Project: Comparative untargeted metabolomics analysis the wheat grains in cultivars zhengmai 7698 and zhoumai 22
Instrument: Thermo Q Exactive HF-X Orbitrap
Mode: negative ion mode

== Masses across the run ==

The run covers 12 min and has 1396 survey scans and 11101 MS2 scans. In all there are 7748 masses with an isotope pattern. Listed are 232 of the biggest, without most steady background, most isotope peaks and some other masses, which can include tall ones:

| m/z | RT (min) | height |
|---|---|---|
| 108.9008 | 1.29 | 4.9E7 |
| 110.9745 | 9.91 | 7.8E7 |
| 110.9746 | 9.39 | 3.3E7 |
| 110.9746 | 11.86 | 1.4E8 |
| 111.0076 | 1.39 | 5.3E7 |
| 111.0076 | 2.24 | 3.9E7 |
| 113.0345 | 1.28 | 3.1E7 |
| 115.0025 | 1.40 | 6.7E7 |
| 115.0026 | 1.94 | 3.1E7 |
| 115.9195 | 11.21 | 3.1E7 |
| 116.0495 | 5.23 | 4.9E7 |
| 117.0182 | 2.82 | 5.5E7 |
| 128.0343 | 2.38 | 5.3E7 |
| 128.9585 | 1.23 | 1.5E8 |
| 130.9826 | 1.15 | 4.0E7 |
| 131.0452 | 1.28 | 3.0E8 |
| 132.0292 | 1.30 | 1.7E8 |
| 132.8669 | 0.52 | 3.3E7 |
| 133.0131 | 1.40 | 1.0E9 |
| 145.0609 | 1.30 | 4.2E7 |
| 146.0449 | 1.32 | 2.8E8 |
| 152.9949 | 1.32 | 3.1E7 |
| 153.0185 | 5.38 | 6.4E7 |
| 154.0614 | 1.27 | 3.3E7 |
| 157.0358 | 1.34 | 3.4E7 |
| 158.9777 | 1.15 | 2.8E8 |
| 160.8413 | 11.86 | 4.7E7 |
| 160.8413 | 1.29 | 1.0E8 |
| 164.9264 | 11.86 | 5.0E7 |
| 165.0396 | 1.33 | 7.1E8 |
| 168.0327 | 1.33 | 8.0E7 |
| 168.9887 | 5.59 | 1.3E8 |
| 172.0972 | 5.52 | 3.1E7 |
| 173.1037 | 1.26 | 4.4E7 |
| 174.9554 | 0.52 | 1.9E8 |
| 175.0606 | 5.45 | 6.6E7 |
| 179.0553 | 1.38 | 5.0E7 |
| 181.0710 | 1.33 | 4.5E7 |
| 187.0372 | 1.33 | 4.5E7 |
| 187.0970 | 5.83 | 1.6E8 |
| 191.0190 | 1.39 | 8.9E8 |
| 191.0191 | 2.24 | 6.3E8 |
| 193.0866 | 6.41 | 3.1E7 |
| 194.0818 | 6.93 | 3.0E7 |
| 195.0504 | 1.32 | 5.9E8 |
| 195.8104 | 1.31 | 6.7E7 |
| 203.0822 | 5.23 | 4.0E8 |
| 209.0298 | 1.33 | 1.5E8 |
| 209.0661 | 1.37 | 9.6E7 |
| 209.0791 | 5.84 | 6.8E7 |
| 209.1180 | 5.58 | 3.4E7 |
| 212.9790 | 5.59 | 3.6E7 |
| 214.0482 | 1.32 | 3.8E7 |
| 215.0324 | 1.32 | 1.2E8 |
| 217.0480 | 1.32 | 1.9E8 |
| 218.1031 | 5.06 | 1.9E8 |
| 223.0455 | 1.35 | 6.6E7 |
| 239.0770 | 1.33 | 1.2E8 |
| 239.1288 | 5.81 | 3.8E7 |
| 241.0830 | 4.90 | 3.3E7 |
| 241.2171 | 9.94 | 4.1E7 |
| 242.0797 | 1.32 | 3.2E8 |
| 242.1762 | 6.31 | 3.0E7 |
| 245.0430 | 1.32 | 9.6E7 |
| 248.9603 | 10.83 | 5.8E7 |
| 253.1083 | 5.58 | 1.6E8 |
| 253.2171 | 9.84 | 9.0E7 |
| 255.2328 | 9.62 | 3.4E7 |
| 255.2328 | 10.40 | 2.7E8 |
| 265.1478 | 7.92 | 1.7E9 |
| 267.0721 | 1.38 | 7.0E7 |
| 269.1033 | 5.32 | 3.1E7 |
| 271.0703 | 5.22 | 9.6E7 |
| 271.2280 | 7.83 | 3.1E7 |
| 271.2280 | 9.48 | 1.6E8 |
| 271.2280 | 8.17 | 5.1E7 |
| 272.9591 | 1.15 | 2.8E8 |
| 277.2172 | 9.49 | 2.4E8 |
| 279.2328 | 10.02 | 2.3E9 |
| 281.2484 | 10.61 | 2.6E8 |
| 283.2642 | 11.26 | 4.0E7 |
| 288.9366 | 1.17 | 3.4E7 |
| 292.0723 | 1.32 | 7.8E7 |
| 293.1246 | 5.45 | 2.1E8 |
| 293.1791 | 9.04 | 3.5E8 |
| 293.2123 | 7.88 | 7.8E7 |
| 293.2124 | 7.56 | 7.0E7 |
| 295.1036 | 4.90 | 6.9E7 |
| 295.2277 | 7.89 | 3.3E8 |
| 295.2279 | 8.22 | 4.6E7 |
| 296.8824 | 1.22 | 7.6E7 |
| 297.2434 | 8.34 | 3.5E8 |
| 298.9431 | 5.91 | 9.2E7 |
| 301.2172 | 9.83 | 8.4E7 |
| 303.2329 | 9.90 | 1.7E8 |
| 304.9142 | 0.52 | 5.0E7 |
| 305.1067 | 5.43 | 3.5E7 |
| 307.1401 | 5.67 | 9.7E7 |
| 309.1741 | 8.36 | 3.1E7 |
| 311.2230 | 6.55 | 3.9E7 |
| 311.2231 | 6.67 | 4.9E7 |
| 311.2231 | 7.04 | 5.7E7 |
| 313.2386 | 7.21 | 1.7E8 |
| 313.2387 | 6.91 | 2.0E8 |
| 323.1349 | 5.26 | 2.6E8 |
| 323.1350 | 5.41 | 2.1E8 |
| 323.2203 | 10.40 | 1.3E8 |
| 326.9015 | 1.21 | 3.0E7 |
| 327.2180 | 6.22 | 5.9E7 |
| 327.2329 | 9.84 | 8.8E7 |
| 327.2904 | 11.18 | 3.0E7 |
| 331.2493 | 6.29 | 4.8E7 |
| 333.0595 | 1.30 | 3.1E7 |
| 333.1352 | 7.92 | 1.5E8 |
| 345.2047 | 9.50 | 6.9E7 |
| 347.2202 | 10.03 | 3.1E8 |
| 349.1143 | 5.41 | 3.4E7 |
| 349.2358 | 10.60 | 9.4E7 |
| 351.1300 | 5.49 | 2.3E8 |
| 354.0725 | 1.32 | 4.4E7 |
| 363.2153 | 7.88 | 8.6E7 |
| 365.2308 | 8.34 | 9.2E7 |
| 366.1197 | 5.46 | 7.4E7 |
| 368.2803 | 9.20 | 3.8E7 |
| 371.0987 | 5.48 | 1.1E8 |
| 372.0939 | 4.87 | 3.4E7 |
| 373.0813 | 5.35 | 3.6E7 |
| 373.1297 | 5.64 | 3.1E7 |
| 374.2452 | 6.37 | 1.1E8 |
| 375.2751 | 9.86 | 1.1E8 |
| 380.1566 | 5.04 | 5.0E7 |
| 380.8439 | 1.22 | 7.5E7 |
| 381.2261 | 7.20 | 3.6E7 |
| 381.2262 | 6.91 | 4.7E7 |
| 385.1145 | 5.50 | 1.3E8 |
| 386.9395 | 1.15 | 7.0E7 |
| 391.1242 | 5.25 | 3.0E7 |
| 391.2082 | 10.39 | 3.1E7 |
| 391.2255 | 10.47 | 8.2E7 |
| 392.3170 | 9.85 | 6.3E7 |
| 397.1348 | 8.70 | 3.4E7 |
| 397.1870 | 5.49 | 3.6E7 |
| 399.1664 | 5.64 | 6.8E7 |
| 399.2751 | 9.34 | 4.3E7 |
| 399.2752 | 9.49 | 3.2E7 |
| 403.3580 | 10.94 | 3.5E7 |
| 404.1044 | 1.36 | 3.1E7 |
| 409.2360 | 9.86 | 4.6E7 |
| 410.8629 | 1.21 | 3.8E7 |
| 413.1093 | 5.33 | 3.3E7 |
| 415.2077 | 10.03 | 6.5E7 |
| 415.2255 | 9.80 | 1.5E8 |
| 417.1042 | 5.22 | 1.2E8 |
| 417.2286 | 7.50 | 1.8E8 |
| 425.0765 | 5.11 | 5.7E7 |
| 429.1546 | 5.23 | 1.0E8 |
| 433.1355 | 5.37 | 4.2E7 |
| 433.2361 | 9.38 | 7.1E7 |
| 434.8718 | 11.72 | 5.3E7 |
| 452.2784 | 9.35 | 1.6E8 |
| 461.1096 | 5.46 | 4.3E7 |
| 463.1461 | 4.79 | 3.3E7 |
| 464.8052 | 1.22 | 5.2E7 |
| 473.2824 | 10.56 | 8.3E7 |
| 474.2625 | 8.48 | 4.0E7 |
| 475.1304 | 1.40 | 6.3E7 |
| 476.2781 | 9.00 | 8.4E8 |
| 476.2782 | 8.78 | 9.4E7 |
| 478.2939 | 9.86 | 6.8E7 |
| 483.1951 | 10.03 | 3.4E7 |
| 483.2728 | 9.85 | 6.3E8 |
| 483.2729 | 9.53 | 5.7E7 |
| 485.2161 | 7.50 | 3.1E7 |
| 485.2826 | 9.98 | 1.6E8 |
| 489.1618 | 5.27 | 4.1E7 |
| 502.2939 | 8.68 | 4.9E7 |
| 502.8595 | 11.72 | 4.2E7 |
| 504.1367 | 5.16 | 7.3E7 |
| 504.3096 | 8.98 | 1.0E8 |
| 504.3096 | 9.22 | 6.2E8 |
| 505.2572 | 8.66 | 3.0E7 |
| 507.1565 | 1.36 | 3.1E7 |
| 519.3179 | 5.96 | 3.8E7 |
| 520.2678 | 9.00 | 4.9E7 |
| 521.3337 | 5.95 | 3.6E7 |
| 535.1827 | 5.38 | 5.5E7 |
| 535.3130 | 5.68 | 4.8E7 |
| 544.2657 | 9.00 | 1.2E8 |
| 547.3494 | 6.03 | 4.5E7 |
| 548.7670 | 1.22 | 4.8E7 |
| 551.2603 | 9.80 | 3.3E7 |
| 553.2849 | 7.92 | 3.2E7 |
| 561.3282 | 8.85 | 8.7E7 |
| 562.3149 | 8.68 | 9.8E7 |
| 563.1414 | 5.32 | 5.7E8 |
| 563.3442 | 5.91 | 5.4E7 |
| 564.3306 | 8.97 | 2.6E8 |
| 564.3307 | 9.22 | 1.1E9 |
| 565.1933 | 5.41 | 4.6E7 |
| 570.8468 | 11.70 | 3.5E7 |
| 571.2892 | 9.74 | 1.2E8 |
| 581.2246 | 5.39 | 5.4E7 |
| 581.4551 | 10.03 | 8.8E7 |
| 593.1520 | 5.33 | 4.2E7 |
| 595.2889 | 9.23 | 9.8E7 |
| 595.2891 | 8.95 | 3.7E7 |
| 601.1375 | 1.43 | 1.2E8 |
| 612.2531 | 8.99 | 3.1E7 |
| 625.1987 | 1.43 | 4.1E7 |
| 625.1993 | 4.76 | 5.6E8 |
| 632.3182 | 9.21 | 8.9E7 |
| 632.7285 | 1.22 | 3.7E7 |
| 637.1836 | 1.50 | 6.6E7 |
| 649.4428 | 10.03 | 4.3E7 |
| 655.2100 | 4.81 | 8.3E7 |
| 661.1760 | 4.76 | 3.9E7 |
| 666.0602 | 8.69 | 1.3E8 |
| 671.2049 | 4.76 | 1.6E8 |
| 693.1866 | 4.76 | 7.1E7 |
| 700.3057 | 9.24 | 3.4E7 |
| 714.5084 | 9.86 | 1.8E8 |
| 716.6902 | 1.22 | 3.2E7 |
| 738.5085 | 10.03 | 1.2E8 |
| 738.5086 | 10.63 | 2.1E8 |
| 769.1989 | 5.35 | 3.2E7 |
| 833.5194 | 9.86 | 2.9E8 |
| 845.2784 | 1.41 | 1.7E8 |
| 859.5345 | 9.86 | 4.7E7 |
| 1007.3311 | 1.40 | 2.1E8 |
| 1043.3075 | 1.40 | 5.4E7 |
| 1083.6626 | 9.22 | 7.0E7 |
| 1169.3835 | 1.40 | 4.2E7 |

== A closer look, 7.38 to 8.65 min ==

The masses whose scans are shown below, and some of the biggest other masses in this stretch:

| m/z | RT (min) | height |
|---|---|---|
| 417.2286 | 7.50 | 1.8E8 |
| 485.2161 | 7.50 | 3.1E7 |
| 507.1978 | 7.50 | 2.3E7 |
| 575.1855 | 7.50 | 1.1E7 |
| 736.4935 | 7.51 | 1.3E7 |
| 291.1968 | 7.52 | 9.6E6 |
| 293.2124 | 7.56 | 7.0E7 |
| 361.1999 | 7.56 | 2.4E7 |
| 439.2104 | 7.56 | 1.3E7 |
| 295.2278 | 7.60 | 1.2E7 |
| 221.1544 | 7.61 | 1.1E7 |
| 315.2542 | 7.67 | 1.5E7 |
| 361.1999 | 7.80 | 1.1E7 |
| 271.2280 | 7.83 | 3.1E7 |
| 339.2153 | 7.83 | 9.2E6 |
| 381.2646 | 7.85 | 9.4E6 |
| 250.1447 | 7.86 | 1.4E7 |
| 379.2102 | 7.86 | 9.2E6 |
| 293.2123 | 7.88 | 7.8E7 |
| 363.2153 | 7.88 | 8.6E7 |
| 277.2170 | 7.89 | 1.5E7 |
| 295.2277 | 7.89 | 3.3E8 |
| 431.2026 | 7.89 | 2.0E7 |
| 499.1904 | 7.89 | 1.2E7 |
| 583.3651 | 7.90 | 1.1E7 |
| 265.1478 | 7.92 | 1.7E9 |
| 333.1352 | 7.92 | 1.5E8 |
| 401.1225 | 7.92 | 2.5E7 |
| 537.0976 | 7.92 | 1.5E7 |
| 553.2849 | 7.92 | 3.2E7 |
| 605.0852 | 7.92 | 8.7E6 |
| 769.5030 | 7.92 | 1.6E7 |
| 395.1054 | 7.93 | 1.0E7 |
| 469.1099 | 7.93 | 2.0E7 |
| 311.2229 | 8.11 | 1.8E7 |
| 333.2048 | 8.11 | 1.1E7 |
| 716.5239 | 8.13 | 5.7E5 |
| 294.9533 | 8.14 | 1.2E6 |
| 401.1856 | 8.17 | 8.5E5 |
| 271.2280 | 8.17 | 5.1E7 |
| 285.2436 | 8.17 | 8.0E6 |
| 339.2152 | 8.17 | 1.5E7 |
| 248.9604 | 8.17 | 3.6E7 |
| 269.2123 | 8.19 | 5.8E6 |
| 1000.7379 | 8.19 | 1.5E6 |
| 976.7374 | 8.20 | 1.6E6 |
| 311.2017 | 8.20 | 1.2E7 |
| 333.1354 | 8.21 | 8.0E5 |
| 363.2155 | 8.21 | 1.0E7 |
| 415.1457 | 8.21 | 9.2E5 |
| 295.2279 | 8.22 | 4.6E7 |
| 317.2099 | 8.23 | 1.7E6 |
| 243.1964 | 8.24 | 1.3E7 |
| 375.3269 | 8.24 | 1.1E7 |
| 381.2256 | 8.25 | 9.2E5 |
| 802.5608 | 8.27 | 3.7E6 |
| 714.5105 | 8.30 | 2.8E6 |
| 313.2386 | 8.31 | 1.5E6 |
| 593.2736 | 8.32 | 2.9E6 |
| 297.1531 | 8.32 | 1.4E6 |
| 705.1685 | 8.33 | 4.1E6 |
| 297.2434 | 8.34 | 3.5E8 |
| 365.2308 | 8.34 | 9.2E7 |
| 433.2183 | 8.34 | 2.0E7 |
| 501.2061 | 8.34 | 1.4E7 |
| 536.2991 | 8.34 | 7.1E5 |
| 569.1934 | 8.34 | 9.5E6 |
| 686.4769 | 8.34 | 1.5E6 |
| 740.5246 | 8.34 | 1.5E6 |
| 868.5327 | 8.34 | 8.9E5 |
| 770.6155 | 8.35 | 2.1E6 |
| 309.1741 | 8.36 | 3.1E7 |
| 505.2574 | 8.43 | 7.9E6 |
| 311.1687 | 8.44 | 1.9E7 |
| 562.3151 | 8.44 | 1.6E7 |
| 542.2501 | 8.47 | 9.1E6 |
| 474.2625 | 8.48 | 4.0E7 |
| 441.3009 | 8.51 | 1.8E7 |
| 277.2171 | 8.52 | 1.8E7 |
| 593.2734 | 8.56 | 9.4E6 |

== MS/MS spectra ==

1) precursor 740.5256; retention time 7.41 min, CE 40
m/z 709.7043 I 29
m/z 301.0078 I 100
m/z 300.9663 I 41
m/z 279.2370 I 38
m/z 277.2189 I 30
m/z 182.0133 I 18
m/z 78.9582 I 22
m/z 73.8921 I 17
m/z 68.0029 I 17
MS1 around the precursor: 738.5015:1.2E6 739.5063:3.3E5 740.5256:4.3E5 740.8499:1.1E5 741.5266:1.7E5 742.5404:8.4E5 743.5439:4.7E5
Best ion formula, uncertain: C41H75NO8P-. This scan alone may not settle the call.

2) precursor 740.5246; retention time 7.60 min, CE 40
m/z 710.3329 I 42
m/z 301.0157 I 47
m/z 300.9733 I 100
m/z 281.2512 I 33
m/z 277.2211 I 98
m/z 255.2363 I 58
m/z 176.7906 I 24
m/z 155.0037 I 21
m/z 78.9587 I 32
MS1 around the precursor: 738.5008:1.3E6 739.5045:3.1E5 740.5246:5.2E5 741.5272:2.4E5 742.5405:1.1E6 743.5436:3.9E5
Best ion formula, uncertain: C41H75NO8P-. Much of the strong signal is not assigned to this ion.

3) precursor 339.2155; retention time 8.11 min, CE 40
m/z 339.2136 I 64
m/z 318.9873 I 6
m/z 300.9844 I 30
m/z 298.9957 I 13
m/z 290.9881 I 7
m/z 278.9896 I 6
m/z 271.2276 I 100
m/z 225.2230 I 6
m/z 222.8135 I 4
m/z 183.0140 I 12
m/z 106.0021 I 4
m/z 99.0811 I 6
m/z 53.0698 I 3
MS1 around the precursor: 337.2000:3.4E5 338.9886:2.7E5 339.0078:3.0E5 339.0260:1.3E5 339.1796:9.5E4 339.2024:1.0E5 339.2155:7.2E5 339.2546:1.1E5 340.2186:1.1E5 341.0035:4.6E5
The ion is C17H32NaO5-. Another ion of the same compound would help confirm this. The spectrum may be mixed.

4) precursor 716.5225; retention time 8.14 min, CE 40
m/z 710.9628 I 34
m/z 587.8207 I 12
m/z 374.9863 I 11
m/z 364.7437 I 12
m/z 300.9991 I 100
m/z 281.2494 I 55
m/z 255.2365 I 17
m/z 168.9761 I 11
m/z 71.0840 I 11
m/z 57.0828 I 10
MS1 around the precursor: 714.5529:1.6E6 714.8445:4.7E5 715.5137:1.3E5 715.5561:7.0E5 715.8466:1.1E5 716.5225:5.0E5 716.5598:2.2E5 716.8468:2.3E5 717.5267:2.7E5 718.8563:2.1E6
Best ion formula, uncertain: C39H75NO8P-. The spectrum may be mixed.

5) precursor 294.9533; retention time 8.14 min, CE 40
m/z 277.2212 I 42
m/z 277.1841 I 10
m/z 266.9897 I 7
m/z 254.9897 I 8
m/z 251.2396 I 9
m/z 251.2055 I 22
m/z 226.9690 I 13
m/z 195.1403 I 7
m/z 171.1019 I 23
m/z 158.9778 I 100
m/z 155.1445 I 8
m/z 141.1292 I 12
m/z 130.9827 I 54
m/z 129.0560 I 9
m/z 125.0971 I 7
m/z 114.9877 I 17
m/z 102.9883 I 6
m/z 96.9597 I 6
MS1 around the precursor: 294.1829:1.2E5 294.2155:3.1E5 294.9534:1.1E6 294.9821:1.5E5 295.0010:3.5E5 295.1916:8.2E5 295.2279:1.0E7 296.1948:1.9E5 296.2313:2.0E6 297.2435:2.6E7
Reads as inorganic or metal-containing ion. This scan alone may not settle the call. (p = 0.78) The spectrum may be mixed.

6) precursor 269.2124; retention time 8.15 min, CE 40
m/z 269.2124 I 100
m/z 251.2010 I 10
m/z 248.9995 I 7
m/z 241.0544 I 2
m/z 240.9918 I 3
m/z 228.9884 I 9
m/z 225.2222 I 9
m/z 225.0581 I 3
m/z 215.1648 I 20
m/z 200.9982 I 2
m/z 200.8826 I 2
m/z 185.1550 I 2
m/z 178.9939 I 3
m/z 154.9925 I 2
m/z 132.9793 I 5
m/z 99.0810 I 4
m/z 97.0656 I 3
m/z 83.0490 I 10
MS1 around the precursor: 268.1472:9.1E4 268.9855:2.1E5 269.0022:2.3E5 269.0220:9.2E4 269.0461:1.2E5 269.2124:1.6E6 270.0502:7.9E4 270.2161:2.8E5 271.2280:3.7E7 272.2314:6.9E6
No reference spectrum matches. No confident formula. Mass differences fit H2O to 251.2010.

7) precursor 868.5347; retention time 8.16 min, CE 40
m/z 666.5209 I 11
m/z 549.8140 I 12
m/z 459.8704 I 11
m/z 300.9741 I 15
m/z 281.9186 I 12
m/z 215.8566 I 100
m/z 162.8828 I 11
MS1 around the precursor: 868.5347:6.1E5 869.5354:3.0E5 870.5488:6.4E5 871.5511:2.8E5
Best ion formula, uncertain: C46H79NO12P-. Much of the strong signal is not assigned to this ion.

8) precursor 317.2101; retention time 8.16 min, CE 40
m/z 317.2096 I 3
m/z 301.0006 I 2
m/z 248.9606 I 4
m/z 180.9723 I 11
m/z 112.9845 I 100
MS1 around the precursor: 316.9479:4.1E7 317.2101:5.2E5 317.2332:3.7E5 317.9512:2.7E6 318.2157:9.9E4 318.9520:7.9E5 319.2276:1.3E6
The ion is C18H30NaO3-. Another ion of the same compound would help confirm this. Much of the strong signal is not assigned to this ion. The spectrum may be mixed.

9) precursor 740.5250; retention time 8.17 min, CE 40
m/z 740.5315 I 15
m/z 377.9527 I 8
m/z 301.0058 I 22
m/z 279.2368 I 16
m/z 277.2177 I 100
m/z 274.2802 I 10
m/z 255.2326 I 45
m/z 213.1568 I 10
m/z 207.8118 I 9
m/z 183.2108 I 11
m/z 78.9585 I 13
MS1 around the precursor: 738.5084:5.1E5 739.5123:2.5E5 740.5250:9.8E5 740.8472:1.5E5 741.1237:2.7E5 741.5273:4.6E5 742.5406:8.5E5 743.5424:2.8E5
The ion is C41H75NO8P-. This scan alone may not settle the call.

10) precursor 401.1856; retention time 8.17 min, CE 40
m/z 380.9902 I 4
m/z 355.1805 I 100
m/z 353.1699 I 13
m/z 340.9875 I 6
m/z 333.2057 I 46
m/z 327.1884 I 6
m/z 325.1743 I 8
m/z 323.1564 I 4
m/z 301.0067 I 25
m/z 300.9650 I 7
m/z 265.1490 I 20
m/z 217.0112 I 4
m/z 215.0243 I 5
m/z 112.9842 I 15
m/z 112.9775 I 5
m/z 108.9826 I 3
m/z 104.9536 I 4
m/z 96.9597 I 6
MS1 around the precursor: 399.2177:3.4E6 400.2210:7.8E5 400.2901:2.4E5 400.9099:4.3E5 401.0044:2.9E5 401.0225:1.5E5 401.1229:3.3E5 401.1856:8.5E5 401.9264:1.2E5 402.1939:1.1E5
Reads as metal adduct ion. (p = 0.55) The spectrum may be mixed.

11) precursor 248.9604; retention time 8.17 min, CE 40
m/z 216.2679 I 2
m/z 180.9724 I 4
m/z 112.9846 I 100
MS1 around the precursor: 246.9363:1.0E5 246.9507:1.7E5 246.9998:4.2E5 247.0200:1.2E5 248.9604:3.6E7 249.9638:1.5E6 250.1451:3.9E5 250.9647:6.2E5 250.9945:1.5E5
Reads as inorganic or metal-containing ion. (p = 0.65)

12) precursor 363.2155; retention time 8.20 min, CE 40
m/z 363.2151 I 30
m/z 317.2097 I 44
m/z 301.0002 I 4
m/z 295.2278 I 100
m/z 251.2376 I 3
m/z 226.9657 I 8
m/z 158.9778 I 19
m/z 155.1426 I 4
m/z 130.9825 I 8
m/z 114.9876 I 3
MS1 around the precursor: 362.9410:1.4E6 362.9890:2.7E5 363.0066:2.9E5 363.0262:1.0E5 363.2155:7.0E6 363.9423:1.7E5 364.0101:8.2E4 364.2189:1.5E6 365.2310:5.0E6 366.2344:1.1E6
The ion is C19H32NaO5-. Another ion of the same compound would help confirm this.

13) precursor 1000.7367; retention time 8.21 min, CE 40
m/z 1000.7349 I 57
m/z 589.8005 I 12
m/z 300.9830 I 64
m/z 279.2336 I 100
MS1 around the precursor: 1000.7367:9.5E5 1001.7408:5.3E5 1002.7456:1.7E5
Likely formula C59H104NO9P ([M-H]-, ion C59H103NO9P-).

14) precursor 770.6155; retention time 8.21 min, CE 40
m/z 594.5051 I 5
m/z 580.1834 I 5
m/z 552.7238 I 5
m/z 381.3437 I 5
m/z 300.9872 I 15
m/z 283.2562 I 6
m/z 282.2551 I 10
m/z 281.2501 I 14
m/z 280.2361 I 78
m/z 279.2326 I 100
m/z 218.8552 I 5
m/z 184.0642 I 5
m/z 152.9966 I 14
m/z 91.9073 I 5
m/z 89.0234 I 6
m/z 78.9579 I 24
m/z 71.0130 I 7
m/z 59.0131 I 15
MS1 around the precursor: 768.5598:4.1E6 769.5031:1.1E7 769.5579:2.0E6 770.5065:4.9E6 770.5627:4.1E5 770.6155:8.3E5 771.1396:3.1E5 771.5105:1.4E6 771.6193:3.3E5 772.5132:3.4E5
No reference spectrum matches. No confident formula. The spectrum may be mixed.

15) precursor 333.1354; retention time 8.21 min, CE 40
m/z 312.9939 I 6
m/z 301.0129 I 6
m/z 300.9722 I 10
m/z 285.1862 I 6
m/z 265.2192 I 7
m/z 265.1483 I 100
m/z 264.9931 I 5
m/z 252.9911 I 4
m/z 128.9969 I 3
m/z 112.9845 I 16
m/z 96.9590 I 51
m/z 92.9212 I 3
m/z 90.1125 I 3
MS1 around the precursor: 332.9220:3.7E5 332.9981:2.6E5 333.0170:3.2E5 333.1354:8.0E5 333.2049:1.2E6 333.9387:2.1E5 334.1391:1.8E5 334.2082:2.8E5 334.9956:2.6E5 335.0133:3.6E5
Best ion formula, uncertain: C13H26NaO6S-. Another ion of the same compound would help confirm this. The spectrum may be mixed.

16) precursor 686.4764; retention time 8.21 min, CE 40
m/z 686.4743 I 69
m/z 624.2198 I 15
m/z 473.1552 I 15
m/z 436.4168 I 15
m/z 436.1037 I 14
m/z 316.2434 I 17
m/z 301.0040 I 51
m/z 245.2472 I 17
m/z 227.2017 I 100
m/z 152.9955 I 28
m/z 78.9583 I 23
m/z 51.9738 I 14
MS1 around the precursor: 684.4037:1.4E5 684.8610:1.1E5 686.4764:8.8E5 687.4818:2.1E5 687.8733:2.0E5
Best ion formula, uncertain: C37H69NO8P-.

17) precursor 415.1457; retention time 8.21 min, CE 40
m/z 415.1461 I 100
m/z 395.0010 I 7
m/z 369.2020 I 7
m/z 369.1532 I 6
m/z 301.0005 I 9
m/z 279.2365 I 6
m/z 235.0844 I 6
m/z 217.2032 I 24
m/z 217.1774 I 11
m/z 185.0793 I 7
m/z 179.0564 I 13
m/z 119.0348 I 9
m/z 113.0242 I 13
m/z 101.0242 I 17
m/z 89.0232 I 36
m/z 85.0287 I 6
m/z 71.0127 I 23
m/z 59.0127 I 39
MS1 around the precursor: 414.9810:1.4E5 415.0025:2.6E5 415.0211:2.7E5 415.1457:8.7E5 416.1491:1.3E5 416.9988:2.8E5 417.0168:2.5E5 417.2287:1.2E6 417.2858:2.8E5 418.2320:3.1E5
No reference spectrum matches. No confident formula.

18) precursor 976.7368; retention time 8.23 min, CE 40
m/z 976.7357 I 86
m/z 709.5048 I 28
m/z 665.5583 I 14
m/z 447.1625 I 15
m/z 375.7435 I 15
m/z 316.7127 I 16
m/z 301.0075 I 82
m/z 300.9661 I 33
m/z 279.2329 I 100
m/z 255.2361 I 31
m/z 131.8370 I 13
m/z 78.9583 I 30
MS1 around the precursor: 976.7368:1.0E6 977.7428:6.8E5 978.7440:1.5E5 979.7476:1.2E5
Best ion formula, uncertain: C57H103NO9P-. This scan alone may not settle the call.

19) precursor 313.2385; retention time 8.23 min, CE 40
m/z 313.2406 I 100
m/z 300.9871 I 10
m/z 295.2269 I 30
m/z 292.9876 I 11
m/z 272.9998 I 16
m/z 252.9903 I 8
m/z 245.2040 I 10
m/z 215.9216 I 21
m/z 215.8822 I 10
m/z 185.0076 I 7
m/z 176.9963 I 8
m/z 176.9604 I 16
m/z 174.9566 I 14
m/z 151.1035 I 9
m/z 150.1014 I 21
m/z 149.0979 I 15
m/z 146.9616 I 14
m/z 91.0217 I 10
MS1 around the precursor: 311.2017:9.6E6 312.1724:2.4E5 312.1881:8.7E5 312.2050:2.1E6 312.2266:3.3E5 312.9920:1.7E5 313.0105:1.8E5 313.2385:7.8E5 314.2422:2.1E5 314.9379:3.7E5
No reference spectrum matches. No confident formula. Mass differences fit H2O to 295.2269. The spectrum may be mixed.

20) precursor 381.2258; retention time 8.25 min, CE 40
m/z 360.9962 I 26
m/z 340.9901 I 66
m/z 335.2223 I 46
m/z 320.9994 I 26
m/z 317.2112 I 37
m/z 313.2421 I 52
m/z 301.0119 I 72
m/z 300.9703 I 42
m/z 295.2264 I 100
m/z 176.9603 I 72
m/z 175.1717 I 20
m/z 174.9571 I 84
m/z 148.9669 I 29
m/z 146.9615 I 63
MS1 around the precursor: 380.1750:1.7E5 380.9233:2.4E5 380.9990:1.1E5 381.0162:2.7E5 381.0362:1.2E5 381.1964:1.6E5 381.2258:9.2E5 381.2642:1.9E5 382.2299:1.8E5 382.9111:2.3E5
Best ion formula, uncertain: C19H34NaO6-. Another ion of the same compound would help confirm this. Much of the strong signal is not assigned to this ion. The spectrum may be mixed.

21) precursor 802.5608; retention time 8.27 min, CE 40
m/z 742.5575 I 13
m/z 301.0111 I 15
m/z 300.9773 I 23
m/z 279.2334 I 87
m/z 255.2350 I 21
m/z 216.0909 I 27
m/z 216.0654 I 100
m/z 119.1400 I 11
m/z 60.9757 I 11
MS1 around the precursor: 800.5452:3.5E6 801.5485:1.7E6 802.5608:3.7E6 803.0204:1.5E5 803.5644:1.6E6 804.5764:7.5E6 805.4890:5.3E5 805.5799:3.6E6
[M+HCOO]- of PC 34:2, C42H80NO8P.

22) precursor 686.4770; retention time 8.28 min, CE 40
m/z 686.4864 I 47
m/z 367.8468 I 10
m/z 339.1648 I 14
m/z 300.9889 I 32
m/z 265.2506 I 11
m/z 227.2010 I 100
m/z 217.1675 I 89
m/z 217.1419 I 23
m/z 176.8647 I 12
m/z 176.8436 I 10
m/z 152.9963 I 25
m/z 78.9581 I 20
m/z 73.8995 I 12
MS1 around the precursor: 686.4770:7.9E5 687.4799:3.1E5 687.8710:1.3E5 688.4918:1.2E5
Likely formula C37H70NO8P ([M-H]-, ion C37H69NO8P-). (p = 0.74).
Annotated peaks:
  227.2010 C14H27O2-
  78.9581 O3P-

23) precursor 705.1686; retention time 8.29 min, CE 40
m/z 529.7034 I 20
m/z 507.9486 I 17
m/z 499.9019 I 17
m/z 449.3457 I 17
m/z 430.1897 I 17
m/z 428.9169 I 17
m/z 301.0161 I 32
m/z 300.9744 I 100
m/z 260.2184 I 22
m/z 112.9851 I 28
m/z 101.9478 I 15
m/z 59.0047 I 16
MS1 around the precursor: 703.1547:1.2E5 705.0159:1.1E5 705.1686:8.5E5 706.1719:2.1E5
Best formula C29H34F3N2O13P as [M-H]-; not identified further.
Annotated peaks:
  507.9486 C16H6F3NO13P-
  112.9851 C2F3O2-

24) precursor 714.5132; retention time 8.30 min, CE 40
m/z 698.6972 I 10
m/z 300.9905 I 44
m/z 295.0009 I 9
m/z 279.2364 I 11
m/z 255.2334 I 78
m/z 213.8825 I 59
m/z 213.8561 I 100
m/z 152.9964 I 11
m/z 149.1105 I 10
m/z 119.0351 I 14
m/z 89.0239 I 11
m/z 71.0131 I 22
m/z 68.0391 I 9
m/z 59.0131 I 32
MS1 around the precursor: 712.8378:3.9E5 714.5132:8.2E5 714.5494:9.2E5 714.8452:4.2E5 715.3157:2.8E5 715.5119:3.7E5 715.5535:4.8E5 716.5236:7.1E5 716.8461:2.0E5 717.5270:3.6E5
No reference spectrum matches. No confident formula. The spectrum may be mixed.

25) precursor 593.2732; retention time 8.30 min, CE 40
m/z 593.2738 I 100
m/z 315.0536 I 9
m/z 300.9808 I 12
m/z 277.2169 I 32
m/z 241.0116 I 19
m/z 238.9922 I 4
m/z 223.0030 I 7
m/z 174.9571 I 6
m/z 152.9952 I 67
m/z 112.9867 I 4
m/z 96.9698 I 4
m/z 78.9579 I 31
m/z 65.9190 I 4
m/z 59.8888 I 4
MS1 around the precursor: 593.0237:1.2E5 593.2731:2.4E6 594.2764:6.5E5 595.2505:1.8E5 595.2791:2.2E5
Lipid: LPI 18:3 (C27H47O12P, [M-H]-).
Annotated peaks:
  593.2738 C27H46O12P- precursor
  152.9952 C3H6O5P-
  112.9867 C4HO4-
  96.9698 H2O4P-
  78.9579 O3P-

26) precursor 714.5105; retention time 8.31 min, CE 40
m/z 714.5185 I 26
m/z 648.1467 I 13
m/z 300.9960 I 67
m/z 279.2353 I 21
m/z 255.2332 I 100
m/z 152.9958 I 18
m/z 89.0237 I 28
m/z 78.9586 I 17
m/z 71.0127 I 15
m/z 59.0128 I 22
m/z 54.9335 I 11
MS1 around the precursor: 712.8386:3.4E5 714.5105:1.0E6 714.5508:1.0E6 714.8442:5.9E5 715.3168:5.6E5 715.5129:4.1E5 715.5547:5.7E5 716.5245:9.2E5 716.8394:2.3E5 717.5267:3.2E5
Likely formula C39H74NO8P ([M-H]-, ion C39H73NO8P-). The spectrum may be mixed.

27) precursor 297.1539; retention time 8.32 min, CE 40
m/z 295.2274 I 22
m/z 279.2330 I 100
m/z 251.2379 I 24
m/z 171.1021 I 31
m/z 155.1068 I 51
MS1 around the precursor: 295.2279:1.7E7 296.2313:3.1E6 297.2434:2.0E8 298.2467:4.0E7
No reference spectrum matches. No confident formula. The spectrum may be mixed.

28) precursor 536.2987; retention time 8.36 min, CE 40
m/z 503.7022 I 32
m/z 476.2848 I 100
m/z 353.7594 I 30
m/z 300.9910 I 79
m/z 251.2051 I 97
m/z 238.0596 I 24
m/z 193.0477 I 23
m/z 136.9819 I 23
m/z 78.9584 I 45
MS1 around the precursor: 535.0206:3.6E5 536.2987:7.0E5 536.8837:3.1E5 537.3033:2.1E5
Best ion formula, uncertain: C25H47NO9P-. Much of the strong signal is not assigned to this ion.

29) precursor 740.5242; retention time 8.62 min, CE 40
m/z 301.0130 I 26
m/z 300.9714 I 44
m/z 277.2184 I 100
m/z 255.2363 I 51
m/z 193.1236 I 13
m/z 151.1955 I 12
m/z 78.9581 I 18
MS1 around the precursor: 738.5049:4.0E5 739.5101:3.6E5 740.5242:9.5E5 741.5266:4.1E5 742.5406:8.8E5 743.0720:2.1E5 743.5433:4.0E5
The ion is C41H75NO8P-. This scan alone may not settle the call.

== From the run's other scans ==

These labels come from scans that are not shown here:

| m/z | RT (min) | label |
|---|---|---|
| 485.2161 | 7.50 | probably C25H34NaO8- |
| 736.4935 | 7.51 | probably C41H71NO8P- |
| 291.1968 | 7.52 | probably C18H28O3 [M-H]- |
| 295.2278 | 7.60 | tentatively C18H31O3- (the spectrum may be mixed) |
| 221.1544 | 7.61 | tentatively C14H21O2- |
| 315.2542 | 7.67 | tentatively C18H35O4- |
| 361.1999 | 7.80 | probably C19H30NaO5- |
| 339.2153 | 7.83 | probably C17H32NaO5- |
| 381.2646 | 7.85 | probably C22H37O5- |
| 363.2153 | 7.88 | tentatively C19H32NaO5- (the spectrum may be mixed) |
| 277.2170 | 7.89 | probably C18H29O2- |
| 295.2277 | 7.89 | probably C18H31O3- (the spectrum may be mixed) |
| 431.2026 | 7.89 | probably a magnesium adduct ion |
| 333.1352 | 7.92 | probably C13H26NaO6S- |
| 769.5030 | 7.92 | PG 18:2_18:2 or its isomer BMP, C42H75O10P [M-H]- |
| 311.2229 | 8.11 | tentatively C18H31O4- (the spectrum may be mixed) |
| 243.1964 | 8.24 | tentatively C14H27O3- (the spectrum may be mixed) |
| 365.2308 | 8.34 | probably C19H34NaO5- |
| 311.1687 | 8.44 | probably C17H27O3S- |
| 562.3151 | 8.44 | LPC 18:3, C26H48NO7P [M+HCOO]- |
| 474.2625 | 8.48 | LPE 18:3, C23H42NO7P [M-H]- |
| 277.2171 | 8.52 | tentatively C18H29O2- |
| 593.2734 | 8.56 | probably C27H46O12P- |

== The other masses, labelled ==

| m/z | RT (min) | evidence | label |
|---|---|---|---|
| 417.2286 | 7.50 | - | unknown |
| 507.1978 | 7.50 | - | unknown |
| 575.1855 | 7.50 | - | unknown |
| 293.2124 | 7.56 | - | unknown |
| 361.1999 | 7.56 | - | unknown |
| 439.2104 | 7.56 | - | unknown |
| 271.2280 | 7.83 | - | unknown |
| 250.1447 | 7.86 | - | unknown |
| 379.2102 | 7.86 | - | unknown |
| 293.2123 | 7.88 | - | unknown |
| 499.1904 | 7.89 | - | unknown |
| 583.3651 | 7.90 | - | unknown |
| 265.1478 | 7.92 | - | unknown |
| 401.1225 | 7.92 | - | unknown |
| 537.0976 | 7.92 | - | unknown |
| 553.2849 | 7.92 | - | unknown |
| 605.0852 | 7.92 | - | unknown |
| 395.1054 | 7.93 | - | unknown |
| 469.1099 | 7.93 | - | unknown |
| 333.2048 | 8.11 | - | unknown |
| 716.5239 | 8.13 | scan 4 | tentatively C39H75NO8P- (the spectrum may be mixed) |
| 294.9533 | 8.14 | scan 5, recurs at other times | probably an inorganic or metal-containing ion (perhaps background, or a peak's tail) |
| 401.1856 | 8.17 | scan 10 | probably a metal adduct ion |
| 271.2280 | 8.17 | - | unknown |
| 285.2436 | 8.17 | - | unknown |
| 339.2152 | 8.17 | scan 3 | probably C17H32NaO5- (the spectrum may be mixed) |
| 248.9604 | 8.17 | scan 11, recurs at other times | probably an inorganic or metal-containing ion (perhaps background, or a peak's tail) |
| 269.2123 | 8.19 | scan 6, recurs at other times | unknown (perhaps background, or a peak's tail) |
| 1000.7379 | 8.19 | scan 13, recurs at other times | probably C59H104NO9P [M-H]- (perhaps background, or a peak's tail) |
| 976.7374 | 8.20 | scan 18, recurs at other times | tentatively C57H103NO9P- (perhaps background, or a peak's tail) |
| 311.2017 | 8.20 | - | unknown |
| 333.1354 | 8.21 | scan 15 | tentatively C13H26NaO6S- (the spectrum may be mixed) |
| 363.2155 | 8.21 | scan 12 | probably C19H32NaO5- |
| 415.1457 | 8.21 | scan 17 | unknown |
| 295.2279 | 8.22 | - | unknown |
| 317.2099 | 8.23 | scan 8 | probably C18H30NaO3- (the spectrum may be mixed) |
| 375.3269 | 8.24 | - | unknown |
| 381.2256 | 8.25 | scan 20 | tentatively C19H34NaO6- (the spectrum may be mixed) |
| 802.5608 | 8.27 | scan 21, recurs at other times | likely PC 34:2, C42H80NO8P [M+HCOO]- (perhaps background, or a peak's tail) |
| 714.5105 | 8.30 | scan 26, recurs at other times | probably C39H74NO8P [M-H]- (the spectrum may be mixed) (perhaps background, or a peak's tail) |
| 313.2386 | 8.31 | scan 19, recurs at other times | unknown (perhaps background, or a peak's tail) |
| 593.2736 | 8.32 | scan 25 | LPI 18:3, C27H47O12P [M-H]- |
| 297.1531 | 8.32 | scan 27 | unknown |
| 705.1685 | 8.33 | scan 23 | probably C29H34F3N2O13P [M-H]- |
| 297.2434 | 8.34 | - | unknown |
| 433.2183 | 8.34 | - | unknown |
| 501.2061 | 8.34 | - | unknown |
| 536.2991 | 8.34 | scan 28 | tentatively C25H47NO9P- (the spectrum may be mixed) |
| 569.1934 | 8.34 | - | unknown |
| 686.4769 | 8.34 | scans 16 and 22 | probably C37H70NO8P [M-H]- |
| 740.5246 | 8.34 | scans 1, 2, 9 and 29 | tentatively C41H75NO8P- |
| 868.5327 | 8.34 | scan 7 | tentatively C46H79NO12P- (the spectrum may be mixed) |
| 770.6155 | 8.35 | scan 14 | unknown |
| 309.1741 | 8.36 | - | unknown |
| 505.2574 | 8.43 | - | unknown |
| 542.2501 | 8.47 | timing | probably [M-H+HCOONa]- of the molecule that gives 474.2625 (LPE 18:3) |
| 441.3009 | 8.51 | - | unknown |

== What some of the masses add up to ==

- At 8.48 min, 2 masses probably come from one molecule, LPE 18:3 (C23H42NO7P): 474.2625 [M-H]- and 542.2501 [M-H+HCOONa]-.